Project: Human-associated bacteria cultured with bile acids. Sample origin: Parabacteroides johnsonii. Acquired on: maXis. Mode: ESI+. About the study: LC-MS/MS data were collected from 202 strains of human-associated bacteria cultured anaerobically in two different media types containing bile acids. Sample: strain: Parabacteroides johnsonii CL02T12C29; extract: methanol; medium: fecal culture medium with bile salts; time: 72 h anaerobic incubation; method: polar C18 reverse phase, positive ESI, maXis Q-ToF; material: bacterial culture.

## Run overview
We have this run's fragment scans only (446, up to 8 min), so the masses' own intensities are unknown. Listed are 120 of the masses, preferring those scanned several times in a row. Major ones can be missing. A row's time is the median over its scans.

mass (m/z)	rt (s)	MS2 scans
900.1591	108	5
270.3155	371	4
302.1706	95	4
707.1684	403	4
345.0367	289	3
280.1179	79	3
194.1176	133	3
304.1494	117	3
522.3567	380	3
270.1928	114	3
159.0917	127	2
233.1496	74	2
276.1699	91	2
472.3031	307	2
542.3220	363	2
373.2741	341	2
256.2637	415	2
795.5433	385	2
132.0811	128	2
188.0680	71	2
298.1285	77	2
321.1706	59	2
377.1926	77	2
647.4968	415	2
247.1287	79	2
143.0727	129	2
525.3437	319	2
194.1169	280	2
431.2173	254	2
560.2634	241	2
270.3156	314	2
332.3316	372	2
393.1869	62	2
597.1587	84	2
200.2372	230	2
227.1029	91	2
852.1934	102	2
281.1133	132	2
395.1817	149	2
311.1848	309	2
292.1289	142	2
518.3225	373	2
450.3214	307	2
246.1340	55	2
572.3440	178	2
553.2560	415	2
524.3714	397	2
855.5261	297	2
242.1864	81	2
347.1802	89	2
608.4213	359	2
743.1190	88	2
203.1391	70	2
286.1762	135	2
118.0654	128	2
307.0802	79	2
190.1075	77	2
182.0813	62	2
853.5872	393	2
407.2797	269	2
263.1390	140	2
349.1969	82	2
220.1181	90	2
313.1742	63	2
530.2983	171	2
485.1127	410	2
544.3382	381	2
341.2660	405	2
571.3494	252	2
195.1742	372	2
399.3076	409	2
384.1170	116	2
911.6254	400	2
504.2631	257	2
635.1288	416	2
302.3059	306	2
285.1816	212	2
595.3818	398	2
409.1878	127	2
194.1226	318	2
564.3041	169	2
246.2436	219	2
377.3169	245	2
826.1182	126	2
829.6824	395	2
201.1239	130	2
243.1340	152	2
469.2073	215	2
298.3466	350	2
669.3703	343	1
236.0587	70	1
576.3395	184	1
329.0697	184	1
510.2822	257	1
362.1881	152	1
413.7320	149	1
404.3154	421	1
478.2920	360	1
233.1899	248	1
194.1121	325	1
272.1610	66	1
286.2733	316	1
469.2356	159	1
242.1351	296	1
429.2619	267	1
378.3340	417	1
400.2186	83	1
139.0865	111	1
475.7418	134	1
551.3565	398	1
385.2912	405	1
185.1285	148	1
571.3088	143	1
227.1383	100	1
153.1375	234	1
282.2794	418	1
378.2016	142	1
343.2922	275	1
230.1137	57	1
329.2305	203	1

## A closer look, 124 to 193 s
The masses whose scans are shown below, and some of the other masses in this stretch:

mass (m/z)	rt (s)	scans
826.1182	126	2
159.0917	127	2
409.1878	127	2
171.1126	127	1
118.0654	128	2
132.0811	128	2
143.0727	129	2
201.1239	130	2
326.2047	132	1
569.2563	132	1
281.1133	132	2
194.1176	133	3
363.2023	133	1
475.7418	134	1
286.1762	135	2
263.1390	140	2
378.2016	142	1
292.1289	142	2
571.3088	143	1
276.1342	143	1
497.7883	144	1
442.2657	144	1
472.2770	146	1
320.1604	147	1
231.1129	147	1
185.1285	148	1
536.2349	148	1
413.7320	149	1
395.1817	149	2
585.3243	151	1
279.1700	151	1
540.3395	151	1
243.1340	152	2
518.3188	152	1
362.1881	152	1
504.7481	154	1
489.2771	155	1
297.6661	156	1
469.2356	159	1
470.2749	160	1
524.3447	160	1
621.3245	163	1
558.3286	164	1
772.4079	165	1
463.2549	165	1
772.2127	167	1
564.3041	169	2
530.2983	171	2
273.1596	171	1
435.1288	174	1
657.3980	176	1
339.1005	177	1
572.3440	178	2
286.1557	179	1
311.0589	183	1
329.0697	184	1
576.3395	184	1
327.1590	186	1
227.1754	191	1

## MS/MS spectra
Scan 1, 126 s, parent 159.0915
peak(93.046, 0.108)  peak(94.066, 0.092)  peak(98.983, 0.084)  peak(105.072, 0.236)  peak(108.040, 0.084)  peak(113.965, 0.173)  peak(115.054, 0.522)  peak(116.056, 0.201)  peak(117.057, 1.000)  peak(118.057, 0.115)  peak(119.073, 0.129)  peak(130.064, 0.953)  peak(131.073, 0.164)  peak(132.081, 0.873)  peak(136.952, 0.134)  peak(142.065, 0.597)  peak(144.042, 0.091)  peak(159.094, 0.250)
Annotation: C10H11N2+; most likely C10H10N2 as [M+H]+. No structure assigned. (p = 0.88). Likely class: Indoles and derivatives. A better scan would help confirm this.
Structure candidates for C10H10N2 [M+H]+, most likely first:
- 0.35 1,2,3,4-tetrahydropyrrolo[2,3-b]indole, c1ccc2c3c([nH]c2c1)NCC3
- 0.13 3-(aziridin-2-yl)-1H-indole, c1ccc2c(C3CN3)c[nH]c2c1
- 0.07 2-(1H-indol-3-yl)ethanimine, N=CCc1c[nH]c2ccccc12
- 0.45 not listed
Annotated peaks:
- 142.065 = C10H8N+ (loss of NH3)
- 132.081 = C9H10N+ (loss of HCN)
- 131.073 = C9H9N+•
- 119.073 = C8H9N+•
- 117.057 = C8H7N+•
- 115.054 = C9H7+ (loss of CH4N2)
- 93.046 = C5H5N2+ (loss of C5H6)

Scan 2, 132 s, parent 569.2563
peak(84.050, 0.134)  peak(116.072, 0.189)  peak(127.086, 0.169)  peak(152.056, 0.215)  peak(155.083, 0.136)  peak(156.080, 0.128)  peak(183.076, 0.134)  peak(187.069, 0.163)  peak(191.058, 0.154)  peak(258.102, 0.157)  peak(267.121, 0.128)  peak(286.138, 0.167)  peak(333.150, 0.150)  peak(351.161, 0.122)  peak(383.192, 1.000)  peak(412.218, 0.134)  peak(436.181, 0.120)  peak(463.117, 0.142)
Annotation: Best ion formula, uncertain: C24H37N6O10+. Another ion of the same compound would help confirm this. (p = 0.78).
Annotated peaks:
- 436.181 = C16H28N4O10+•
- 267.121 = C10H15N6O3+
- 258.102 = C17H12N3+
- 191.058 = C10H9NO3+•
- 183.076 = C8H11N2O3+
- 156.080 = C11H10N+
- 155.083 = C7H11N2O2+
- 152.056 = C4H10NO5+
- 116.072 = C5H10NO2+

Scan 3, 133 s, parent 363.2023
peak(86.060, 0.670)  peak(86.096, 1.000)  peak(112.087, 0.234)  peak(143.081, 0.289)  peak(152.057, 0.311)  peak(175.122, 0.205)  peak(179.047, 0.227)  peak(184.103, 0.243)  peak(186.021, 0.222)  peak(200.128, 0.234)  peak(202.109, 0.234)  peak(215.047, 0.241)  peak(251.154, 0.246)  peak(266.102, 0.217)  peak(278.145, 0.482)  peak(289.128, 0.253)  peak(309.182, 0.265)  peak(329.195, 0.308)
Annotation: By mass alone: 112.087 C5H10N3+, 86.096 C5H12N+, 86.060 C4H8NO+. Often a marker: 86.096 (leucine or isoleucine immonium); isomers are possible.

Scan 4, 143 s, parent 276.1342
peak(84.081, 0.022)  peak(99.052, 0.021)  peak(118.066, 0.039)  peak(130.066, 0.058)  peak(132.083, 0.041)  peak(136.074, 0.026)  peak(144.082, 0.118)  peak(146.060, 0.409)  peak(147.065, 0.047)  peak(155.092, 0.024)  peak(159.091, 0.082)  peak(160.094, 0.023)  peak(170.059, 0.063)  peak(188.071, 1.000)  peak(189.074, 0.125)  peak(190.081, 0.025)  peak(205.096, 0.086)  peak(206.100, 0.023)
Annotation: Best ion formula, uncertain: C14H18N3O3+. This spectrum alone may not be enough to confirm it. (p = 0.66).
Structure candidates for C14H17N3O3 [M+H]+, most likely first:
- 0.26 Alanyl-tryptophan, CC(N)C(=O)NC(Cc1c[nH]c2ccccc12)C(=O)O
- 0.74 not listed
Annotated peaks:
- 188.071 = C11H10NO2+ (loss of C3H8N2O)
- 159.091 = C10H11N2+ (loss of C4H7NO3)
- 146.060 = C9H8NO+ (loss of C5H10N2O2)
- 144.082 = C10H10N+ (loss of C4H8N2O3)
- 130.066 = C9H8N+ (loss of C5H10N2O3)

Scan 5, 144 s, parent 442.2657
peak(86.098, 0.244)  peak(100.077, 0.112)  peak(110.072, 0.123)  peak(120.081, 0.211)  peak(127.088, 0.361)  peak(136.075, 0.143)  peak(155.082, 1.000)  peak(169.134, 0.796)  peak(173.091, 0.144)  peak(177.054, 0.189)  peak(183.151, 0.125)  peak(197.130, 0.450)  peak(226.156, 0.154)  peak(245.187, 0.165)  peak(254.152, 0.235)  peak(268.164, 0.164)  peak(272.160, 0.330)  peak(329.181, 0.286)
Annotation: C20H36N5O6+; most likely C20H35N5O6 as [M+H]+. No structure assigned. (p = 0.87). Likely class: Polypeptides.
Annotated peaks:
- 272.160 = C12H22N3O4+ (loss of C8H14N2O2)
- 254.152 = C14H22O4+•
- 245.187 = C12H25N2O3+ (loss of C8H11N3O3)
- 226.156 = C11H20N3O2+
- 197.130 = C10H17N2O2+
- 177.054 = C10H9O3+
- 169.134 = C9H17N2O+
- 155.082 = C7H11N2O2+
- 136.075 = C8H10NO+
- 127.088 = C6H11N2O+
- 120.081 = C8H10N+
- 110.072 = C5H8N3+
- 100.077 = C5H10NO+

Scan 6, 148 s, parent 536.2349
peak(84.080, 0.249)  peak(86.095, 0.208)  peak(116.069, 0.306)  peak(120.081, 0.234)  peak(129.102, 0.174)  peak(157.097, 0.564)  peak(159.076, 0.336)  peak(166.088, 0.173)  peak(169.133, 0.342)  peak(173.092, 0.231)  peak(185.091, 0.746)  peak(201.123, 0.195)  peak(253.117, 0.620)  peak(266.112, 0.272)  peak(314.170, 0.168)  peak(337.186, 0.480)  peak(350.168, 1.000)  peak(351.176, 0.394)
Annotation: By mass alone: 173.092 C7H13N2O3+, 129.102 C6H13N2O+, 120.081 C8H10N+, 84.080 C5H10N+. Often a marker: 120.081 (phenylalanine immonium), 84.080 (lysine or pipecolate immonium); isomers are possible.

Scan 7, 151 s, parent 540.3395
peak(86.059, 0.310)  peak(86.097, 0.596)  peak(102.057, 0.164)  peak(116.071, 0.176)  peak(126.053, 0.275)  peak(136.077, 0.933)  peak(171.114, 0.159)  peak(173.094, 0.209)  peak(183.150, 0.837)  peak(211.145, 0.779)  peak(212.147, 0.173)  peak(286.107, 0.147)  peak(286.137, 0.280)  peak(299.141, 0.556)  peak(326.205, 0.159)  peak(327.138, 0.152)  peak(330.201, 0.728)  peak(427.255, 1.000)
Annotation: Best ion formula, uncertain: C26H46N5O7+. (p = 0.63).
Structure candidates for C26H45N5O7 [M+H]+, most likely first:
- 0.09 CCC(C)C(N)C(=O)N1CCCC1C(=O)N1CCCC1C(=O)NC(C(=O)NC(C(=O)O)C(C)O)C(C)CC (in silico)
- 0.06 CCC(C)C(N)C(=O)N1CCCC1C(=O)N1CCCC1C(=O)NC(CC(C)C)C(=O)NC(C(=O)O)C(C)O
- 0.85 not listed
Annotated peaks:
- 427.255 = C20H35N4O6+ (loss of C6H11NO)
- 326.205 = C11H28N5O6+
- 286.137 = C7H20N5O7+
- 286.107 = C16H16NO4+
- 211.145 = C11H19N2O2+
- 183.150 = C10H19N2O+
- 173.094 = C10H11N3+•
- 136.077 = C8H10NO+
- 116.071 = C5H10NO2+
- 86.097 = C5H12N+

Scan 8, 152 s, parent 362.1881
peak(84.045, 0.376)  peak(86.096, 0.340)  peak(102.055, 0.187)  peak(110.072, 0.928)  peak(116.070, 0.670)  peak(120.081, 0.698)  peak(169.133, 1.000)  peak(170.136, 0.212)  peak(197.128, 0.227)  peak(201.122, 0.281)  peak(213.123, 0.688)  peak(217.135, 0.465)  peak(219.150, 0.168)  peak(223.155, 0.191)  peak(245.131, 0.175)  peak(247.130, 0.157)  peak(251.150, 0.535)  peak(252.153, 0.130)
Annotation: By mass alone: 120.081 C8H10N+, 116.070 C5H10NO2+, 102.055 C4H8NO2+, 84.045 C4H6NO+. Often a marker: 120.081 (phenylalanine immonium), 84.045 (glutamate or glutamine fragment); isomers are possible.

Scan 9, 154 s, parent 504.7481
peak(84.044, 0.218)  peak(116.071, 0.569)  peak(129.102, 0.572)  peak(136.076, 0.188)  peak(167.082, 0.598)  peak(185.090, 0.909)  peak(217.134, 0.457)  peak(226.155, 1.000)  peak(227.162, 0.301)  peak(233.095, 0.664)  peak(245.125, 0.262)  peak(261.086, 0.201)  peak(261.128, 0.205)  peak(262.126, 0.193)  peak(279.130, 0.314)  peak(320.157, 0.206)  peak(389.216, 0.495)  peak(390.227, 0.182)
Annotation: By mass alone: 167.082 C8H11N2O2+, 136.076 C8H10NO+, 116.071 C5H10NO2+, 84.044 C4H6NO+. Often a marker: 136.076 (tyrosine immonium), 84.044 (glutamate or glutamine fragment); isomers are possible.

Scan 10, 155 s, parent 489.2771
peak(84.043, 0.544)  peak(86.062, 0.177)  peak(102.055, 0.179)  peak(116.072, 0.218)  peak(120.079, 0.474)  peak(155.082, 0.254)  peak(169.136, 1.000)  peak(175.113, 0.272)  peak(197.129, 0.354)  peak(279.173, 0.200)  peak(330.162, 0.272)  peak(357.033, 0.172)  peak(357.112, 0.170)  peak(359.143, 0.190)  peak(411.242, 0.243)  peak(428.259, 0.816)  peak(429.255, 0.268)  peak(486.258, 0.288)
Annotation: By mass alone: 102.055 C4H8NO2+.

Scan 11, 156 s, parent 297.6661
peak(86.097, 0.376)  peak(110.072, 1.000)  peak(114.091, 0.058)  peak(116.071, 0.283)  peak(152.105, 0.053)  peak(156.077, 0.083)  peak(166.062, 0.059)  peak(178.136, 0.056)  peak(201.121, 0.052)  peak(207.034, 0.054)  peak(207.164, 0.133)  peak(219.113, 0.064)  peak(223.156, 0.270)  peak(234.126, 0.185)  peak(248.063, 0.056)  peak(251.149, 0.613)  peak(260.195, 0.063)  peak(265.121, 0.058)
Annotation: By mass alone: 86.097 C5H12N+. Often a marker: 86.097 (leucine or isoleucine immonium); isomers are possible.

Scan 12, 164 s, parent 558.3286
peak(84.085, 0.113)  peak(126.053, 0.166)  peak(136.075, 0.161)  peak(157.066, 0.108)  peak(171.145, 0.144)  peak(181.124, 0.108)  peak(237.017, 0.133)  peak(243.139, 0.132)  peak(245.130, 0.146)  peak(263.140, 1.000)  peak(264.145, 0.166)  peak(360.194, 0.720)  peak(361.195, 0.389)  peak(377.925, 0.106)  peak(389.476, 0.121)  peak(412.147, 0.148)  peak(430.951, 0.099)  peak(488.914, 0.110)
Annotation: Best ion formula, uncertain: C29H44N5O6+. (p = 0.80).
Annotated peaks:
- 360.194 = C21H28O5+•
- 263.140 = C14H19N2O3+
- 245.130 = C14H17N2O2+
- 243.139 = C16H19O2+

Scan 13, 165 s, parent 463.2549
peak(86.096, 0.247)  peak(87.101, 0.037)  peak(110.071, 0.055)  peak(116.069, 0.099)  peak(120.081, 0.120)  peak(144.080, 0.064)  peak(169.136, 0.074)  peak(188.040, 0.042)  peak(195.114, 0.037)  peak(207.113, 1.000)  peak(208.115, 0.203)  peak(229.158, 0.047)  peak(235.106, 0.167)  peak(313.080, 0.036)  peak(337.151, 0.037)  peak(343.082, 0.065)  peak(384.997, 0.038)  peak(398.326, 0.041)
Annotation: C23H35N4O6+; most likely C23H34N4O6 as [M+H]+. No structure assigned. (p = 0.76).
Annotated peaks:
- 207.113 = C11H15N2O2+
- 120.081 = C8H10N+
- 110.071 = C5H8N3+
- 86.096 = C5H12N+

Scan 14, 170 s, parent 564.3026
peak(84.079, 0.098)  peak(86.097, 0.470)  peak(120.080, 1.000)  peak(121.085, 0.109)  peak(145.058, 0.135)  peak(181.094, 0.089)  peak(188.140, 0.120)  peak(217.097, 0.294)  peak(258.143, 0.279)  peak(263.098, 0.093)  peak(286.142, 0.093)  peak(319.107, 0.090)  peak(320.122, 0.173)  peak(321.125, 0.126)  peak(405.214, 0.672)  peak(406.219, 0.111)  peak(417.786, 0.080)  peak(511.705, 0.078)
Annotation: Best ion formula, uncertain: C27H42N5O8+. (p = 0.79).
Structure candidates for C27H41N5O8 [M+H]+, most likely first:
- 0.15 CC(C)CC(NC(=O)C(C)NC(=O)OC(C)(C)C)C(=O)NC(CC(=O)O)C(=O)NC(Cc1ccccc1)C(N)=O
- 0.04 CCC(C)C(NC(=O)C(N)CC(=O)O)C(=O)NC(Cc1ccccc1)C(=O)NC(CC(C)C)C(=O)NCC(=O)O
- 0.03 CCC(C)C(NC(=O)C(Cc1ccccc1)NC(=O)C(CC(C)C)NC(=O)CN)C(=O)NC(CC(=O)O)C(=O)O
- 0.78 not listed
Annotated peaks:
- 405.214 = C20H29N4O5+ (loss of C7H13NO3)
- 263.098 = C8H15N4O6+
- 217.097 = C10H11N5O+•
- 188.140 = C8H18N3O2+
- 181.094 = C4H13N4O4+
- 120.080 = C8H10N+
- 86.097 = C5H12N+

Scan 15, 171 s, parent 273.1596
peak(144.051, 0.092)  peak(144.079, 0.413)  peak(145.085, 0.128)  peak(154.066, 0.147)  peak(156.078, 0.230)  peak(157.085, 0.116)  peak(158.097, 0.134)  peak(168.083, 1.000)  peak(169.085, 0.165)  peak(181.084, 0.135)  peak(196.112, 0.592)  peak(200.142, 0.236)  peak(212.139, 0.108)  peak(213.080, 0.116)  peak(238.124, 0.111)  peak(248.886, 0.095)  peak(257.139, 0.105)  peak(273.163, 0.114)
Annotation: Best ion formula, uncertain: C16H21N2O2+. Some main peaks are unassigned, so the spectrum may be mixed.

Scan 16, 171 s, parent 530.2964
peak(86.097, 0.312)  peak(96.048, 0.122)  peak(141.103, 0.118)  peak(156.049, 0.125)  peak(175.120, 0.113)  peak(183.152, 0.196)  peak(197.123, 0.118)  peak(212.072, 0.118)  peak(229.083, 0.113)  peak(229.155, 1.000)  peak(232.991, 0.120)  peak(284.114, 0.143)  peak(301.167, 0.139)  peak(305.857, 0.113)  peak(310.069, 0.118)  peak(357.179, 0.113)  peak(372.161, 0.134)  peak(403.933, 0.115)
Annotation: Best ion formula, uncertain: C27H40N5O6+. A better scan would help confirm this. (p = 0.84).
Structure candidates for C27H39N5O6 [M+H]+, most likely first:
- 0.06 CCC(C)C(NC(=O)C1CCCN1C(=O)C(Cc1ccccc1)NC(=O)C1CCCN1C(=O)CN)C(=O)O
- 0.05 CC(C)CC(NC(=O)C1CCCN1C(=O)C(Cc1ccccc1)NC(=O)C1CCCN1C(=O)CN)C(=O)O
- 0.89 not listed
Annotated peaks:
- 372.161 = C24H22NO3+
- 357.179 = C15H25N4O6+ (loss of C12H15N)
- 301.167 = C16H21N4O2+
- 229.155 = C11H21N2O3+
- 229.083 = C9H13N2O5+
- 212.072 = C13H10NO2+
- 175.120 = C6H15N4O2+
- 141.103 = C7H13N2O+
- 86.097 = C5H12N+

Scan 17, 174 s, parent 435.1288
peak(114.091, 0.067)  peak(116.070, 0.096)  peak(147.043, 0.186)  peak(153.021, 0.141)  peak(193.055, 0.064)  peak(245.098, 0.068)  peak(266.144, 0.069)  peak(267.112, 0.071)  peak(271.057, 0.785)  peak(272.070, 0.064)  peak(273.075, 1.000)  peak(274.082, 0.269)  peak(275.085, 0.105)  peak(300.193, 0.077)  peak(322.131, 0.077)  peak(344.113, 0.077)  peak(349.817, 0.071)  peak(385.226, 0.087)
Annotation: The ion is C21H23O10+.

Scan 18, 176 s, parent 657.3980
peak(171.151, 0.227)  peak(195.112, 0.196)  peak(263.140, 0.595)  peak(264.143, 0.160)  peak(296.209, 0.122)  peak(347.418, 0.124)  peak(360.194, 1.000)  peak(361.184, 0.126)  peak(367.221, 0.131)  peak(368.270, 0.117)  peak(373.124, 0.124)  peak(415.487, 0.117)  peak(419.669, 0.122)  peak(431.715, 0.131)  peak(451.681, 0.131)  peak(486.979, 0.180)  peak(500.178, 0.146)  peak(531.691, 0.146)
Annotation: C34H53N6O7+; most likely C34H52N6O7 as [M+H]+. No structure assigned. A better scan would help confirm this. (p = 0.72).
Structure candidates for C34H52N6O7 [M+H]+, most likely first:
- 0.23 CC(C)C(N)C(=O)NC(C(=O)NC(C(=O)N1CCCC1C(=O)N1CCCC1C(=O)NC(Cc1ccccc1)C(=O)O)C(C)C)C(C)C
- 0.77 not listed
Annotated peaks:
- 368.270 = C23H34N3O+
- 367.221 = C17H29N5O4+•
- 361.184 = C13H25N6O6+
- 296.209 = C14H26N5O2+
- 263.140 = C14H19N2O3+
- 195.112 = C8H13N5O+•

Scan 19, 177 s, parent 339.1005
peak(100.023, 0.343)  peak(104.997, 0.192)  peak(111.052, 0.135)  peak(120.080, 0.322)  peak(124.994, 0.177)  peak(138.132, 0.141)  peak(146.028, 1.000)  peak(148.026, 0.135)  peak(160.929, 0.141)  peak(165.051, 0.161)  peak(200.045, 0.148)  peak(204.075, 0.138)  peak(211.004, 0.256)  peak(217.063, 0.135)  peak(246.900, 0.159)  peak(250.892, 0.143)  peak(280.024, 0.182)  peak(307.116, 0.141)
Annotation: Best ion formula, uncertain: C15H19N2O5S+. A better scan would help confirm this.

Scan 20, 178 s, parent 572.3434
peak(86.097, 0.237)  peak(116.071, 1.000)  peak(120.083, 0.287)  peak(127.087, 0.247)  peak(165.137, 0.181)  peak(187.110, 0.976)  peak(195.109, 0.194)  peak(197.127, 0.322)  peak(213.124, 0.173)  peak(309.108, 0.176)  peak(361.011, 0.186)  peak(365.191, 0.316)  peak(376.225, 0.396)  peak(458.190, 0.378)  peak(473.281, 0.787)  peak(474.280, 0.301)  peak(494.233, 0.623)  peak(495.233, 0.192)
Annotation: Best ion formula, uncertain: C30H46N5O6+. A better scan would help confirm this. (p = 0.77).
Annotated peaks:
- 473.281 = C28H35N5O2+•
- 365.191 = C27H25O+
- 309.108 = C14H17N2O6+
- 213.124 = C10H17N2O3+
- 197.127 = C8H15N5O+•
- 195.109 = C5H15N4O4+
- 127.087 = C6H11N2O+
- 116.071 = C5H10NO2+
- 86.097 = C5H12N+

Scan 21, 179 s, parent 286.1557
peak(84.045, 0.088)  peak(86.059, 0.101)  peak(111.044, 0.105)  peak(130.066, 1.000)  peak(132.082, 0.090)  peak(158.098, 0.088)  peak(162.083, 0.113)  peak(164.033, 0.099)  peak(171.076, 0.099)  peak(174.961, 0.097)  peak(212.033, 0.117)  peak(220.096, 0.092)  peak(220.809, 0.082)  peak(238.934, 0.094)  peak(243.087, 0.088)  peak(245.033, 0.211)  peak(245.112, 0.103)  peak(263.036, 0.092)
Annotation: C16H20N3O2+; most likely C16H19N3O2 as [M+H]+. No structure assigned. A better scan would help confirm this. (p = 0.85).
Annotated peaks:
- 132.082 = C9H10N+ (loss of C7H10N2O2)
- 130.066 = C9H8N+ (loss of C7H12N2O2)
- 111.044 = C6H7O2+ (loss of C10H13N3)
- 84.045 = C4H6NO+

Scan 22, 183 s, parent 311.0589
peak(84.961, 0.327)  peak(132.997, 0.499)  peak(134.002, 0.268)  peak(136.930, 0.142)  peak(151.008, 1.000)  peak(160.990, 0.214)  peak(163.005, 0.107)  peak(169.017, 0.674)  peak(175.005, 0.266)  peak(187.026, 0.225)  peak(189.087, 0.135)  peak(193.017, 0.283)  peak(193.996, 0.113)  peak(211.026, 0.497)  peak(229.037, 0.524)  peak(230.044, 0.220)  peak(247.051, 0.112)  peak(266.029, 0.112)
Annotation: Probably not a sample metabolite as such: calcium adduct ion, CaC13H18NO3Cl+. (p = 0.50)

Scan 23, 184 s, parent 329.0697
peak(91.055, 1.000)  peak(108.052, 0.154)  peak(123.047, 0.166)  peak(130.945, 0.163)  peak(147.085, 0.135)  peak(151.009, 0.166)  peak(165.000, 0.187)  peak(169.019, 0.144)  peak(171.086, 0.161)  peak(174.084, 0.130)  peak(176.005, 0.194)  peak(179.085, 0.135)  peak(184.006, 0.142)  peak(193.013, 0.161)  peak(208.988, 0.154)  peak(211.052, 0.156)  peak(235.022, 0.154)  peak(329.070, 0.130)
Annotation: By mass alone: 91.055 C7H7+. Often a marker: 91.055 (benzyl or tropylium); isomers are possible.

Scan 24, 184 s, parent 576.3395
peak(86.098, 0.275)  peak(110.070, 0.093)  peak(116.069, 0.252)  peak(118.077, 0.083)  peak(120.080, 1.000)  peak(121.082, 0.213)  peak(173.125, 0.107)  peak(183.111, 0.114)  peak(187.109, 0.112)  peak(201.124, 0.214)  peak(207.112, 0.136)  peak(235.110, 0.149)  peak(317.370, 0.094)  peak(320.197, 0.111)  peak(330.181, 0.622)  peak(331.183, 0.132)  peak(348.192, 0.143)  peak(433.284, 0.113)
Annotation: Best ion formula, uncertain: C29H46N5O7+. (p = 0.78).
Structure candidates for C29H45N5O7 [M+H]+, most likely first:
- 0.09 CCC(C)C(NC(=O)C(Cc1ccccc1)NC(=O)C(CC(C)C)NC(=O)C(N)CO)C(=O)N1CCCC1C(=O)O (in silico)
- 0.04 CCC(C)C(NC(=O)C(N)Cc1ccccc1)C(=O)NC(CO)C(=O)NC(C(=O)N1CCCC1C(=O)O)C(C)CC (in silico)
- 0.87 not listed
Annotated peaks:
- 348.192 = C18H26N3O4+
- 330.181 = C18H24N3O3+
- 320.197 = C17H26N3O3+
- 207.112 = C9H13N5O+•
- 201.124 = C9H17N2O3+
- 187.109 = C8H15N2O3+
- 183.111 = C7H13N5O+•
- 120.080 = C8H10N+

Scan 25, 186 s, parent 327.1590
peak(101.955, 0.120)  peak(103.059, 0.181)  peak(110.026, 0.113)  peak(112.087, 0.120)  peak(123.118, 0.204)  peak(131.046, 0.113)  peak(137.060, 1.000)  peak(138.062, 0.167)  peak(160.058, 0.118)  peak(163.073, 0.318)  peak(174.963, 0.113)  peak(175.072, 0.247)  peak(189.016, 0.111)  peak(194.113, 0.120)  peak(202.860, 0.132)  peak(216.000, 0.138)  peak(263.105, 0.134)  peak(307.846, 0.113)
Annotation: The ion is C20H23O4+. Some main peaks are unassigned, so the spectrum may be mixed.

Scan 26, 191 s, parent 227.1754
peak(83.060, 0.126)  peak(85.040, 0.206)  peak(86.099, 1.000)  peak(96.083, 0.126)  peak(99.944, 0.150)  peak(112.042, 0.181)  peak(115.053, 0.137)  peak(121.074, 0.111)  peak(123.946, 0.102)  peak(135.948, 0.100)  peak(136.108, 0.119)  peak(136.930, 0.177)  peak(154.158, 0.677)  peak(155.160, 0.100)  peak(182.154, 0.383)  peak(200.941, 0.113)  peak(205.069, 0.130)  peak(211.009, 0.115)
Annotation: Best ion formula, uncertain: C12H23N2O2+. Some main peaks are unassigned, so the spectrum may be mixed.

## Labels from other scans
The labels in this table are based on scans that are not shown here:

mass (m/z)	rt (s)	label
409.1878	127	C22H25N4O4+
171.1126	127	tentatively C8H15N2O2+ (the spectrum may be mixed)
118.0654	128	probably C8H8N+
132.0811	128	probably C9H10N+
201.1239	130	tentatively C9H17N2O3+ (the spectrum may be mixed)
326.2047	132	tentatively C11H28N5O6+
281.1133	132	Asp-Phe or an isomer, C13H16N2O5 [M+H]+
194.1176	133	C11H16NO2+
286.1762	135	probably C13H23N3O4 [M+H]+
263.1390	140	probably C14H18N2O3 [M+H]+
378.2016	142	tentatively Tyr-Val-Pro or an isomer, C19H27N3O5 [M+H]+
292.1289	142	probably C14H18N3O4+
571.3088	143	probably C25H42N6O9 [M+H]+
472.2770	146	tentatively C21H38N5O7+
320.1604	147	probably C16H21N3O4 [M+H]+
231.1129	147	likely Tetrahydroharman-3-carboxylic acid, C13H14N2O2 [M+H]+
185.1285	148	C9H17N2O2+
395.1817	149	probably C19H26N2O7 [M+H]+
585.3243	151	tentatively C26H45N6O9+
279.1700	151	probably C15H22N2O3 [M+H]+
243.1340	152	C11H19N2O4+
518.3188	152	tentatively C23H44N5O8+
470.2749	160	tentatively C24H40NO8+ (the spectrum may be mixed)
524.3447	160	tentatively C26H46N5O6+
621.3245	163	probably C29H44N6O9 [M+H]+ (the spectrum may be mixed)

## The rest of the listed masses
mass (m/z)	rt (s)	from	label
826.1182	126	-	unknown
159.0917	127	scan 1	probably C10H10N2 [M+H]+
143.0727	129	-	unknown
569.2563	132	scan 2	tentatively C24H37N6O10+
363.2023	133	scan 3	unknown
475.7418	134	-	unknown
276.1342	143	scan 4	tentatively C14H18N3O3+
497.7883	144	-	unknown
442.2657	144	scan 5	probably C20H35N5O6 [M+H]+
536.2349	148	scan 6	unknown
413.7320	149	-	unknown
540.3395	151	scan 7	tentatively C26H46N5O7+
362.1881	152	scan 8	unknown
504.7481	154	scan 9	unknown
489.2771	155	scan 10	unknown
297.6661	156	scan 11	unknown
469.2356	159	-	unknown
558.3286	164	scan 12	tentatively C29H44N5O6+
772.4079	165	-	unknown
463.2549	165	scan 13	probably C23H34N4O6 [M+H]+
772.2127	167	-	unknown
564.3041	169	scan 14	tentatively C27H42N5O8+
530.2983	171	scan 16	tentatively C27H40N5O6+
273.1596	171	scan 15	tentatively C16H21N2O2+ (the spectrum may be mixed)
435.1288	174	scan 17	probably C21H23O10+
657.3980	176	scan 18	probably C34H52N6O7 [M+H]+
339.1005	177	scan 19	tentatively C15H19N2O5S+
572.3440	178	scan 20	tentatively C30H46N5O6+
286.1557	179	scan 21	probably C16H19N3O2 [M+H]+
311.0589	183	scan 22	probably a calcium adduct ion
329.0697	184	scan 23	unknown
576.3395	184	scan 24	tentatively C29H46N5O7+
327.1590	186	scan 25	probably C20H23O4+ (the spectrum may be mixed)
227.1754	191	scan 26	tentatively C12H23N2O2+ (the spectrum may be mixed)